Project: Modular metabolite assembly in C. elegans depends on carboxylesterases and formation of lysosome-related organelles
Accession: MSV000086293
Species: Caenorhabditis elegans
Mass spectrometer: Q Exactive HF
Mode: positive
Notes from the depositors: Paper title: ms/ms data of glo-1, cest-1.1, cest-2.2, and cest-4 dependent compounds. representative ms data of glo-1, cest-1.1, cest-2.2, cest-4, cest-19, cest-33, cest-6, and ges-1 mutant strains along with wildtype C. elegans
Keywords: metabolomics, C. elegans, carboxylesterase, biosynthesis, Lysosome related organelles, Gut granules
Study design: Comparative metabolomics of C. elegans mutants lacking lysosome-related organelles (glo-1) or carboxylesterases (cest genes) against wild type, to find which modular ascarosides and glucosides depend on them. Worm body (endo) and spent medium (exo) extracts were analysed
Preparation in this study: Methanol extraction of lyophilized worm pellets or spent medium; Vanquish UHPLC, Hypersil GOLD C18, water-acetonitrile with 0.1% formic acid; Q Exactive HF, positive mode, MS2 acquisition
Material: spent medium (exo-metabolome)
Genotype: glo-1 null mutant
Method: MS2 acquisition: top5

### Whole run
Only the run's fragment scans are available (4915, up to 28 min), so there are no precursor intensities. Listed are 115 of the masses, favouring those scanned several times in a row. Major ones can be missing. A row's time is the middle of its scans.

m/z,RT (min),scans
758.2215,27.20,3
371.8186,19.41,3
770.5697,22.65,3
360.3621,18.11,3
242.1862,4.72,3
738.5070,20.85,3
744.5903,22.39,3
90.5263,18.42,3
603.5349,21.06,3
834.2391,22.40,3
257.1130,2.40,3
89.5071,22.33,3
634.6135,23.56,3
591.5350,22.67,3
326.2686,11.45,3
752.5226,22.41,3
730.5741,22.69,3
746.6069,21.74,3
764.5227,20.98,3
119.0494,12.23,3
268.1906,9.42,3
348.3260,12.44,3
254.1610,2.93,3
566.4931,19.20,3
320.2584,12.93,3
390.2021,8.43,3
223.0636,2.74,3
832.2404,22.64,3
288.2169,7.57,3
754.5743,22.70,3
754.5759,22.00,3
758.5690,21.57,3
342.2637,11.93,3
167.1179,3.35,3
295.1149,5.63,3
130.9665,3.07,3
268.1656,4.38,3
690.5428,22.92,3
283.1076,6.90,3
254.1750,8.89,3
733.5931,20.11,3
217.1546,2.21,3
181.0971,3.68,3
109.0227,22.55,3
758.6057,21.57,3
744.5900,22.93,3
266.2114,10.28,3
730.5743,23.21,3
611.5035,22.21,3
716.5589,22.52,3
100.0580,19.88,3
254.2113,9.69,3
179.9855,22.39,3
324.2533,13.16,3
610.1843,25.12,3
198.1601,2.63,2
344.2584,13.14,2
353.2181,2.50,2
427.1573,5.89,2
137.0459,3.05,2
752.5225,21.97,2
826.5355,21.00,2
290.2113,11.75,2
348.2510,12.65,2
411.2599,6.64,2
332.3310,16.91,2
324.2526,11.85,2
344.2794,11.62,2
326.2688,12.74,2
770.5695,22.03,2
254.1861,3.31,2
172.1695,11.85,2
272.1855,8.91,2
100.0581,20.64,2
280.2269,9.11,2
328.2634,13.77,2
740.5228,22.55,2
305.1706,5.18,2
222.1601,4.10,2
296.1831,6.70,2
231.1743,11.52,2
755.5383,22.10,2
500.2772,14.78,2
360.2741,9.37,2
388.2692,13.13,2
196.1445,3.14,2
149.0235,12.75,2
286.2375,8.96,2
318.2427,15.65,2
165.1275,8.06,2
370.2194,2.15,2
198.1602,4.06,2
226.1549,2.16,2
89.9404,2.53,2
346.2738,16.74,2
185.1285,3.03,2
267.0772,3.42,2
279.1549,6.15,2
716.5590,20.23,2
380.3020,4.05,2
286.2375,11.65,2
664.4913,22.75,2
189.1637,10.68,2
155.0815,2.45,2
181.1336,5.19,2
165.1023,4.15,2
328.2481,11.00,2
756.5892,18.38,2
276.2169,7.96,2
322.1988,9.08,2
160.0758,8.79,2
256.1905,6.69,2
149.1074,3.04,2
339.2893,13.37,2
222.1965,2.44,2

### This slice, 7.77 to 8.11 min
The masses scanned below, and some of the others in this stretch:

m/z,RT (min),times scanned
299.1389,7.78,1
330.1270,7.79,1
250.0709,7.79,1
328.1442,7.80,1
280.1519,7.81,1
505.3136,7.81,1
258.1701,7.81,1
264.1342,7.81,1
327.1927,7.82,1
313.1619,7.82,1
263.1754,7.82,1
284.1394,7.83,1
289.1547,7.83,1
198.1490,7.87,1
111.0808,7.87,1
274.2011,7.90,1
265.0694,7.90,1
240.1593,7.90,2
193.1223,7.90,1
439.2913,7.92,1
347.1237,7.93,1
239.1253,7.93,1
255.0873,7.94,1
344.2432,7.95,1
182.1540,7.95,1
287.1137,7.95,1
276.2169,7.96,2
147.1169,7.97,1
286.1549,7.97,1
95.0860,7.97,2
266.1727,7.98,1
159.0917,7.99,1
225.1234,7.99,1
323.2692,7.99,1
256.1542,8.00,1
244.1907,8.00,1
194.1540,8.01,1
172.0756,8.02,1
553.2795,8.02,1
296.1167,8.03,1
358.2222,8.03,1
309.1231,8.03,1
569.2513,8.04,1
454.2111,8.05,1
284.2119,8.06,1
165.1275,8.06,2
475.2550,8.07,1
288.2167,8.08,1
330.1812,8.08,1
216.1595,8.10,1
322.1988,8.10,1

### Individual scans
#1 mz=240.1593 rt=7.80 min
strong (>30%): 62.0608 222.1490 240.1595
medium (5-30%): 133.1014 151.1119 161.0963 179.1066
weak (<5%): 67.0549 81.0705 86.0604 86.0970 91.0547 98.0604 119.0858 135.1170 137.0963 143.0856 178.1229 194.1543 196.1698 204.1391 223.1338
Ion formula C13H22NO3+; adduct and structure open. Estimated probability 0.99.
Fragment ions:
- 62.0608 C2H8NO+
- 86.0970 C5H12N+
- 91.0547 C7H7+
- 98.0604 C5H8NO+
- 119.0858 C9H11+
- 133.1014 C10H13+
- 135.1170 C10H15+
- 151.1119 C10H15O+ loss of C3H7NO2
- 161.0963 C11H13O+
- 178.1229 C11H16NO+ loss of C2H6O2
- 179.1066 C11H15O2+ loss of C2H7NO
- 194.1543 C12H20NO+ loss of CH2O2
- 196.1698 C12H22NO+ loss of CO2
- 204.1391 C13H18NO+ loss of 2 H2O
- 222.1490 C13H20NO2+ loss of H2O
- 223.1338 C13H19O3+ loss of NH3
- 240.1595 C13H22NO3+ precursor

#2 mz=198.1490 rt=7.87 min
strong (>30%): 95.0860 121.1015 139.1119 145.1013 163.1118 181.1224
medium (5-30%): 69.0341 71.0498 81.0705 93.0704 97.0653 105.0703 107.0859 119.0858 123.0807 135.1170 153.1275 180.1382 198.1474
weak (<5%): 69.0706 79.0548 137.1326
Best ion formula, uncertain: C11H20NO2+. Estimated probability 0.90.
Fragment ions:
- 69.0341 C4H5O+
- 71.0498 C4H7O+
- 79.0548 C6H7+
- 81.0705 C6H9+
- 93.0704 C7H9+
- 95.0860 C7H11+
- 97.0653 C6H9O+
- 105.0703 C8H9+
- 107.0859 C8H11+ loss of C3H9NO2
- 119.0858 C9H11+
- 121.1015 C9H13+ loss of C2H7NO2
- 123.0807 C8H11O+ loss of C3H9NO
- 135.1170 C10H15+ loss of CH5NO2
- 137.1326 C10H17+ loss of CH3NO2
- 139.1119 C9H15O+ loss of C2H5NO
- 145.1013 C11H13+ loss of 2 H2O + NH3
- 153.1275 C10H17O+ loss of CH3NO
- 163.1118 C11H15O+ loss of H2O + NH3
- 180.1382 C11H18NO+ loss of H2O
- 181.1224 C11H17O2+ loss of NH3
- 198.1474 C11H20NO2+ precursor

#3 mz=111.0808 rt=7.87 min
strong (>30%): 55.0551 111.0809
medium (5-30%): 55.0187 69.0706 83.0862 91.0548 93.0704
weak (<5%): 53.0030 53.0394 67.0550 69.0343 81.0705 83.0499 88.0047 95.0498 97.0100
Ion formula C7H11O+; adduct and structure open. Estimated probability 1.00.
Fragment ions:
- 53.0394 C4H5+ loss of C3H6O
- 55.0187 C3H3O+ loss of C4H8
- 55.0551 C4H7+ loss of C3H4O
- 67.0550 C5H7+ loss of C2H4O
- 69.0343 C4H5O+ loss of C3H6
- 69.0706 C5H9+ loss of C2H2O
- 81.0705 C6H9+ loss of CH2O
- 83.0499 C5H7O+ loss of C2H4
- 83.0862 C6H11+ loss of CO
- 93.0704 C7H9+ loss of H2O
- 111.0809 C7H11O+ precursor
Chance of each structure for C7H12O2 [M+H-H2O]+:
- 2-heptenoic acid, CCCCC=CC(=O)O, p=0.13
- 5-propyloxolan-2-one, CCCC1CCC(=O)O1, p=0.06
- none of these, p=0.81

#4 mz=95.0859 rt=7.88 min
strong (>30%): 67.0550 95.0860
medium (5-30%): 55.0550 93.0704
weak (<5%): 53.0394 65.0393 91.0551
Ion formula C7H11+; adduct and structure open. Estimated probability 1.00.
Fragment ions:
- 53.0394 C4H5+ loss of C3H6
- 55.0550 C4H7+ loss of C3H4
- 65.0393 C5H5+ loss of C2H6
- 67.0550 C5H7+ loss of C2H4
- 95.0860 C7H11+ precursor

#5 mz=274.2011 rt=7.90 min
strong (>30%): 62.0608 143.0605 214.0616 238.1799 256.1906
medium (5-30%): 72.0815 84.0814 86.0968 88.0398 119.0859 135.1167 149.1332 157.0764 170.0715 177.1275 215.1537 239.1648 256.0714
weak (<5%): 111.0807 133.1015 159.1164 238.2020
Ion C14H28NO4+, likely [M+H]+ of C14H27NO4; structure open.

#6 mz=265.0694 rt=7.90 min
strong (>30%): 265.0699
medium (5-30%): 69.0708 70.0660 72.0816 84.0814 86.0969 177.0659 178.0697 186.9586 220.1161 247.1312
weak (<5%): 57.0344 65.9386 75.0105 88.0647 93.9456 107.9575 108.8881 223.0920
Ion formula C12H10N4NaO2+; adduct and structure open. Another ion of the same compound would help confirm this.

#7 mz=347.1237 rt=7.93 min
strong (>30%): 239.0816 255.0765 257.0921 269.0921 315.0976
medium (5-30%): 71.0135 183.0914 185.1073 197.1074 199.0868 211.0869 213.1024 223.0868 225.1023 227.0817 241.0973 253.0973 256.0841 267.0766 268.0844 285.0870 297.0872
Ion C17H19N2O6+, likely [M+H]+ of C17H18N2O6; structure open.

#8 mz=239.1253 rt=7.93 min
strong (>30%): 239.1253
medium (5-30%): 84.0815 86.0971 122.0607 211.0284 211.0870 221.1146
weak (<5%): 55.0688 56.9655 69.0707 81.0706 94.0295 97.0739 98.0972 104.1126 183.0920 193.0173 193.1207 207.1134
Neutral losses: H2O to 221.1146, CH2O2 to 193.1207. By mass alone: 81.0706 C6H9+.

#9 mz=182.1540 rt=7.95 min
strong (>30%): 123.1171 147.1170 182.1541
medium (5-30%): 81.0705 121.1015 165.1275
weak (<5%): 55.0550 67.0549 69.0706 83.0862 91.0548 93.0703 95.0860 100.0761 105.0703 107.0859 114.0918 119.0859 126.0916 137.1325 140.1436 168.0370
Ion formula C11H20NO+; adduct and structure open. Estimated probability 0.99.
Fragment ions:
- 67.0549 C5H7+
- 69.0706 C5H9+
- 81.0705 C6H9+
- 95.0860 C7H11+ loss of C4H9NO
- 100.0761 C5H10NO+ loss of C6H10
- 105.0703 C8H9+
- 107.0859 C8H11+ loss of C3H9NO
- 121.1015 C9H13+ loss of C2H7NO
- 123.1171 C9H15+ loss of C2H5NO
- 137.1325 C10H17+ loss of CH3NO
- 147.1170 C11H15+ loss of H2O + NH3
- 165.1275 C11H17O+ loss of NH3
- 182.1541 C11H20NO+ precursor

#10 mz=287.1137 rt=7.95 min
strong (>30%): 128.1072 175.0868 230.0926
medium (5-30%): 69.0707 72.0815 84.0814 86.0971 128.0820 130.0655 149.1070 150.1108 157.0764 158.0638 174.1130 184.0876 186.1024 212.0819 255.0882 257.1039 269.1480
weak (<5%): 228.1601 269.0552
Ion C14H15N4O3+, likely [M+H]+ of C14H14N4O3; structure open. Estimated probability 0.79.
Fragment ions:
- 69.0707 C5H9+
- 72.0815 C4H10N+
- 84.0814 C5H10N+
- 128.0820 C5H10N3O+
- 130.0655 C9H8N+
- 157.0764 C10H9N2+
- 175.0868 C10H11N2O+
- 184.0876 C11H10N3+
- 186.1024 C11H12N3+
- 212.0819 C12H10N3O+ loss of C2H5NO2
- 230.0926 C12H12N3O2+ loss of C2H3NO
- 255.0882 C13H11N4O2+ loss of CH4O
- 257.1039 C13H13N4O2+ loss of CH2O

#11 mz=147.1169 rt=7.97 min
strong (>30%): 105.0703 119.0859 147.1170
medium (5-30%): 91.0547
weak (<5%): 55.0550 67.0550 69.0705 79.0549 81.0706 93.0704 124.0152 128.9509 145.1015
Ion formula C11H15+; adduct and structure open. Estimated probability 1.00.
Fragment ions:
- 55.0550 C4H7+ loss of C7H8
- 67.0550 C5H7+ loss of C6H8
- 79.0549 C6H7+ loss of C5H8
- 91.0547 C7H7+ loss of C4H8
- 105.0703 C8H9+ loss of C3H6
- 119.0859 C9H11+ loss of C2H4
- 147.1170 C11H15+ precursor

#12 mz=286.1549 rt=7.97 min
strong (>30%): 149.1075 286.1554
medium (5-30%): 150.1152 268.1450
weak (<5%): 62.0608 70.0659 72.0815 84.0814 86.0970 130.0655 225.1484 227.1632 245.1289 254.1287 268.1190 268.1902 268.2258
Best ion formula, uncertain: C16H20N3O2+. Estimated probability 0.85.
Fragment ions:
- 62.0608 C2H8NO+
- 84.0814 C5H10N+
- 86.0970 C5H12N+
- 130.0655 C9H8N+
- 149.1075 C9H13N2+
- 150.1152 C9H14N2+•
- 268.1450 C16H18N3O+ loss of H2O
- 286.1554 C16H20N3O2+ precursor

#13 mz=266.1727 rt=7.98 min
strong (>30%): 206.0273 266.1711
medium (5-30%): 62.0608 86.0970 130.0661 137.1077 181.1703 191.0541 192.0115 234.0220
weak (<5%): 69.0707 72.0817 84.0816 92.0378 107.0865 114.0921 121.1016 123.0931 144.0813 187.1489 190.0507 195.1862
By mass alone: 114.0921 C6H12NO+, 86.0970 C5H12N+, 84.0816 C5H10N+, 69.0707 C5H9+, 62.0608 C2H8NO+.

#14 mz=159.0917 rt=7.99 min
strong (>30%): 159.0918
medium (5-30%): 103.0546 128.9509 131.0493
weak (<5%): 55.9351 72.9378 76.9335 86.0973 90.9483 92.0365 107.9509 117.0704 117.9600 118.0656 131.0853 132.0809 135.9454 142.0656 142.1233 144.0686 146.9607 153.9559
Best ion formula, uncertain: C10H11N2+. Another ion of the same compound would help confirm this.

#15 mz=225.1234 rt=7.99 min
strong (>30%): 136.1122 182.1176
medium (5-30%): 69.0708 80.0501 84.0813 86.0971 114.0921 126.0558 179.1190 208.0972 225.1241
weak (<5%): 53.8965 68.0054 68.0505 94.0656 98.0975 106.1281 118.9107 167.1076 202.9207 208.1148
Ion C11H17N2O3+, likely [M+H]+ of C11H16N2O3; structure open. Estimated probability 0.97.
Fragment ions:
- 69.0708 C5H9+
- 80.0501 C5H6N+
- 84.0813 C5H10N+
- 86.0971 C5H12N+
- 114.0921 C6H12NO+
- 126.0558 C6H8NO2+ loss of C5H9NO
- 136.1122 C9H14N+ loss of C2H3NO3
- 179.1190 C10H15N2O+ loss of CH2O2
- 182.1176 C10H16NO2+ loss of HNCO
- 208.0972 C11H14NO3+ loss of NH3
- 225.1241 C11H17N2O3+ precursor

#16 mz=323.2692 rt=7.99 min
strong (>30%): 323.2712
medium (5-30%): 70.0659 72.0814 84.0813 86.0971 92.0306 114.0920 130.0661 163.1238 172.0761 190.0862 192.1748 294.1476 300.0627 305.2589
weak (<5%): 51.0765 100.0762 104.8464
Ion formula C19H35N2O2+; adduct and structure open. Estimated probability 0.93.
Fragment ions:
- 70.0659 C4H8N+
- 72.0814 C4H10N+
- 84.0813 C5H10N+
- 86.0971 C5H12N+
- 100.0762 C5H10NO+
- 114.0920 C6H12NO+
- 130.0661 C9H8N+
- 163.1238 C10H15N2+
- 192.1748 C13H22N+
- 323.2712 C19H35N2O2+ precursor

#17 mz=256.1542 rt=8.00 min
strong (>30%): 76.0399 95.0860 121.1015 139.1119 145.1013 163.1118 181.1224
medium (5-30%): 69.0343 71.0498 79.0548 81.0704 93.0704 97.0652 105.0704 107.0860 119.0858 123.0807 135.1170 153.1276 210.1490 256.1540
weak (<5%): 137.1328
Ion formula C13H22NO4+; adduct and structure open. Estimated probability 1.00.
Fragment ions:
- 69.0343 C4H5O+
- 71.0498 C4H7O+
- 76.0399 C2H6NO2+
- 79.0548 C6H7+
- 81.0704 C6H9+
- 93.0704 C7H9+
- 95.0860 C7H11+
- 97.0652 C6H9O+
- 105.0704 C8H9+
- 107.0860 C8H11+
- 119.0858 C9H11+
- 121.1015 C9H13+
- 123.0807 C8H11O+
- 135.1170 C10H15+
- 137.1328 C10H17+
- 139.1119 C9H15O+
- 145.1013 C11H13+
- 153.1276 C10H17O+
- 163.1118 C11H15O+ loss of C2H7NO3
- 181.1224 C11H17O2+ loss of C2H5NO2
- 210.1490 C12H20NO2+ loss of CH2O2
- 256.1540 C13H22NO4+ precursor

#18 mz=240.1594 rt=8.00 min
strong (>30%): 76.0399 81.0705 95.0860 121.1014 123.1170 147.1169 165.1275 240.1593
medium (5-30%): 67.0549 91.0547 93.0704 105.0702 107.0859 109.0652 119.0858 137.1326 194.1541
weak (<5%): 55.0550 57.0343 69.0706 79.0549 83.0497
Ion formula C13H22NO3+; adduct and structure open. Estimated probability 1.00.
Fragment ions:
- 67.0549 C5H7+
- 76.0399 C2H6NO2+
- 79.0549 C6H7+
- 81.0705 C6H9+
- 91.0547 C7H7+
- 93.0704 C7H9+
- 95.0860 C7H11+
- 105.0702 C8H9+
- 107.0859 C8H11+
- 109.0652 C7H9O+
- 119.0858 C9H11+
- 121.1014 C9H13+
- 123.1170 C9H15+
- 137.1326 C10H17+
- 147.1169 C11H15+ loss of C2H7NO3
- 165.1275 C11H17O+ loss of C2H5NO2
- 194.1541 C12H20NO+ loss of CH2O2
- 240.1593 C13H22NO3+ precursor

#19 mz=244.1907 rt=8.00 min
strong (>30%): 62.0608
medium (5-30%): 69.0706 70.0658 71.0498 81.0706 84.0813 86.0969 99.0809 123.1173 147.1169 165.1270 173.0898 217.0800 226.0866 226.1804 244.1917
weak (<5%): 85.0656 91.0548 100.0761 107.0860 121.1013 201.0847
Ion C13H26NO3+, likely [M+H]+ of C13H25NO3; structure open. Estimated probability 0.77.
Fragment ions:
- 62.0608 C2H8NO+
- 69.0706 C5H9+
- 70.0658 C4H8N+
- 71.0498 C4H7O+
- 81.0706 C6H9+
- 84.0813 C5H10N+
- 85.0656 C5H9O+
- 86.0969 C5H12N+
- 91.0548 C7H7+
- 99.0809 C6H11O+
- 100.0761 C5H10NO+
- 107.0860 C8H11+
- 121.1013 C9H13+
- 123.1173 C9H15+
- 147.1169 C11H15+
- 226.1804 C13H24NO2+ loss of H2O
- 244.1917 C13H26NO3+ precursor
Chance of each structure for C13H25NO3 [M+H]+:
- CC(=O)CCCCCCCCC(=O)NCCO (in silico), p=0.11
- none of these, p=0.89

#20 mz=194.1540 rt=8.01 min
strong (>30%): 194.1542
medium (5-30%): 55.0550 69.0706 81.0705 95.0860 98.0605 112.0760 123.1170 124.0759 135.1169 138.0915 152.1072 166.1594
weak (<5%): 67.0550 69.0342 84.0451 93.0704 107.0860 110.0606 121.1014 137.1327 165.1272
Ion formula C12H20NO+; adduct and structure open. Estimated probability 0.99.
Fragment ions:
- 55.0550 C4H7+
- 67.0550 C5H7+
- 69.0342 C4H5O+
- 69.0706 C5H9+
- 81.0705 C6H9+
- 84.0451 C4H6NO+
- 93.0704 C7H9+
- 95.0860 C7H11+ loss of C5H9NO
- 98.0605 C5H8NO+ loss of C7H12
- 107.0860 C8H11+ loss of C4H9NO
- 110.0606 C6H8NO+ loss of C6H12
- 112.0760 C6H10NO+ loss of C6H10
- 121.1014 C9H13+ loss of C3H7NO
- 123.1170 C9H15+ loss of C3H5NO
- 124.0759 C7H10NO+ loss of C5H10
- 135.1169 C10H15+ loss of C2H5NO
- 137.1327 C10H17+ loss of C2H3NO
- 138.0915 C8H12NO+ loss of C4H8
- 152.1072 C9H14NO+ loss of C3H6
- 165.1272 C11H17O+ loss of CH3N
- 166.1594 C11H20N+ loss of CO
- 194.1542 C12H20NO+ precursor

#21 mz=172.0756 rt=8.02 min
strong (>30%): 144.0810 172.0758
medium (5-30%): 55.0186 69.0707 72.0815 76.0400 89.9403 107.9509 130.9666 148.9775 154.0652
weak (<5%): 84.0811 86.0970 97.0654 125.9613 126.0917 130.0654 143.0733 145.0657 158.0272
Ion formula C11H10NO+; adduct and structure open.

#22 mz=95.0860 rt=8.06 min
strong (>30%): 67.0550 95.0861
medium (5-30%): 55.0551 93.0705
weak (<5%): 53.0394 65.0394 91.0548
Ion formula C7H11+; adduct and structure open. Estimated probability 1.00.
Fragment ions:
- 53.0394 C4H5+ loss of C3H6
- 55.0551 C4H7+ loss of C3H4
- 65.0394 C5H5+ loss of C2H6
- 67.0550 C5H7+ loss of C2H4
- 95.0861 C7H11+ precursor
Chance of each structure for C7H12O [M+H-H2O]+:
- 2E,4Z-Heptadien-1-ol, CCC=CC=CCO, p=0.13
- none of these, p=0.87

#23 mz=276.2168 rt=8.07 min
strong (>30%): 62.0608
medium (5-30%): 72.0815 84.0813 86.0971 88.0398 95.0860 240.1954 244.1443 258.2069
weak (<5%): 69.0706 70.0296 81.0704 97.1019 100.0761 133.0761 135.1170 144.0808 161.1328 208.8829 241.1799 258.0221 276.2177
Ion C14H30NO4+, likely [M+H]+ of C14H29NO4; structure open. Estimated probability 0.95.
Fragment ions:
- 62.0608 C2H8NO+
- 72.0815 C4H10N+
- 81.0704 C6H9+
- 84.0813 C5H10N+
- 86.0971 C5H12N+
- 88.0398 C3H6NO2+
- 95.0860 C7H11+
- 161.1328 C12H17+
- 258.2069 C14H28NO3+ loss of H2O
- 276.2177 C14H30NO4+ precursor

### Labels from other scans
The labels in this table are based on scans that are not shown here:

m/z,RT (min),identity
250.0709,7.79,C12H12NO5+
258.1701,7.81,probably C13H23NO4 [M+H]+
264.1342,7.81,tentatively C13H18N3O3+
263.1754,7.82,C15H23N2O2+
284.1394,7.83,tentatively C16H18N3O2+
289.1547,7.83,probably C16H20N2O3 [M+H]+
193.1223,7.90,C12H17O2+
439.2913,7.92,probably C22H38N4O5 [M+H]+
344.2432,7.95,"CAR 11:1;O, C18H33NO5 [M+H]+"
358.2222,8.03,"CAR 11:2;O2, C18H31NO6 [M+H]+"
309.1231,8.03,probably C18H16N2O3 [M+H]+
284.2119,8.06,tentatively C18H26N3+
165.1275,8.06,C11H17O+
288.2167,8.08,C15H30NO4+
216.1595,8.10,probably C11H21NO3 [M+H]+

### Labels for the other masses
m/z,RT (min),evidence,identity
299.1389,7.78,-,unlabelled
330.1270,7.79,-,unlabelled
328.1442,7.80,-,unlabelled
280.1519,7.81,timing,probably [M+Na]+ of the molecule that gives 258.1701 (C13H23NO4)
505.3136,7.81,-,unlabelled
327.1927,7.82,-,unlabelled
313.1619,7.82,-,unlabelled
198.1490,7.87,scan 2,tentatively C11H20NO2+
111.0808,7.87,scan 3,C7H11O+
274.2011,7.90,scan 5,probably C14H27NO4 [M+H]+
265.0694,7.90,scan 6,probably C12H10N4NaO2+
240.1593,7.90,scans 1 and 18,C13H22NO3+
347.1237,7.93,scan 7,probably C17H18N2O6 [M+H]+
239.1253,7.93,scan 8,unlabelled
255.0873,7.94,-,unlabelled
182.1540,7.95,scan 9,C11H20NO+
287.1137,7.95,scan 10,probably C14H14N4O3 [M+H]+
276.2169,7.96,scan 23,probably C14H29NO4 [M+H]+
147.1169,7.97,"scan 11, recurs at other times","C11H15+ (perhaps background, or a peak's tail)"
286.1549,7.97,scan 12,tentatively C16H20N3O2+
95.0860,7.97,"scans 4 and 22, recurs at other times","C7H11+ (perhaps background, or a peak's tail)"
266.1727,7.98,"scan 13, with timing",probably [M+Na]+ of the molecule that gives 244.1907 (C13H25NO3)
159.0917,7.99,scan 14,tentatively C10H11N2+
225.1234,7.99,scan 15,probably C11H16N2O3 [M+H]+
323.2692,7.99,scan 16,C19H35N2O2+
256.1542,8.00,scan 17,C13H22NO4+
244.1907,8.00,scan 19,probably C13H25NO3 [M+H]+
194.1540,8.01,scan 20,C12H20NO+
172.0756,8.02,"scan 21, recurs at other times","probably C11H10NO+ (perhaps background, or a peak's tail)"
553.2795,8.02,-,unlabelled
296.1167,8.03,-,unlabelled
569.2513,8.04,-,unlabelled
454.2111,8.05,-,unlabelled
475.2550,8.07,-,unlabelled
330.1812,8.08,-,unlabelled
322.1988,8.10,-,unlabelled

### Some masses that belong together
- At 7.81 min, 2 masses probably come from one molecule, C13H23NO4: 258.1701 [M+H]+ and 280.1519 [M+Na]+.
- At 8.00 min, 2 masses probably come from one molecule, C13H25NO3: 244.1907 [M+H]+ and 266.1727 [M+Na]+.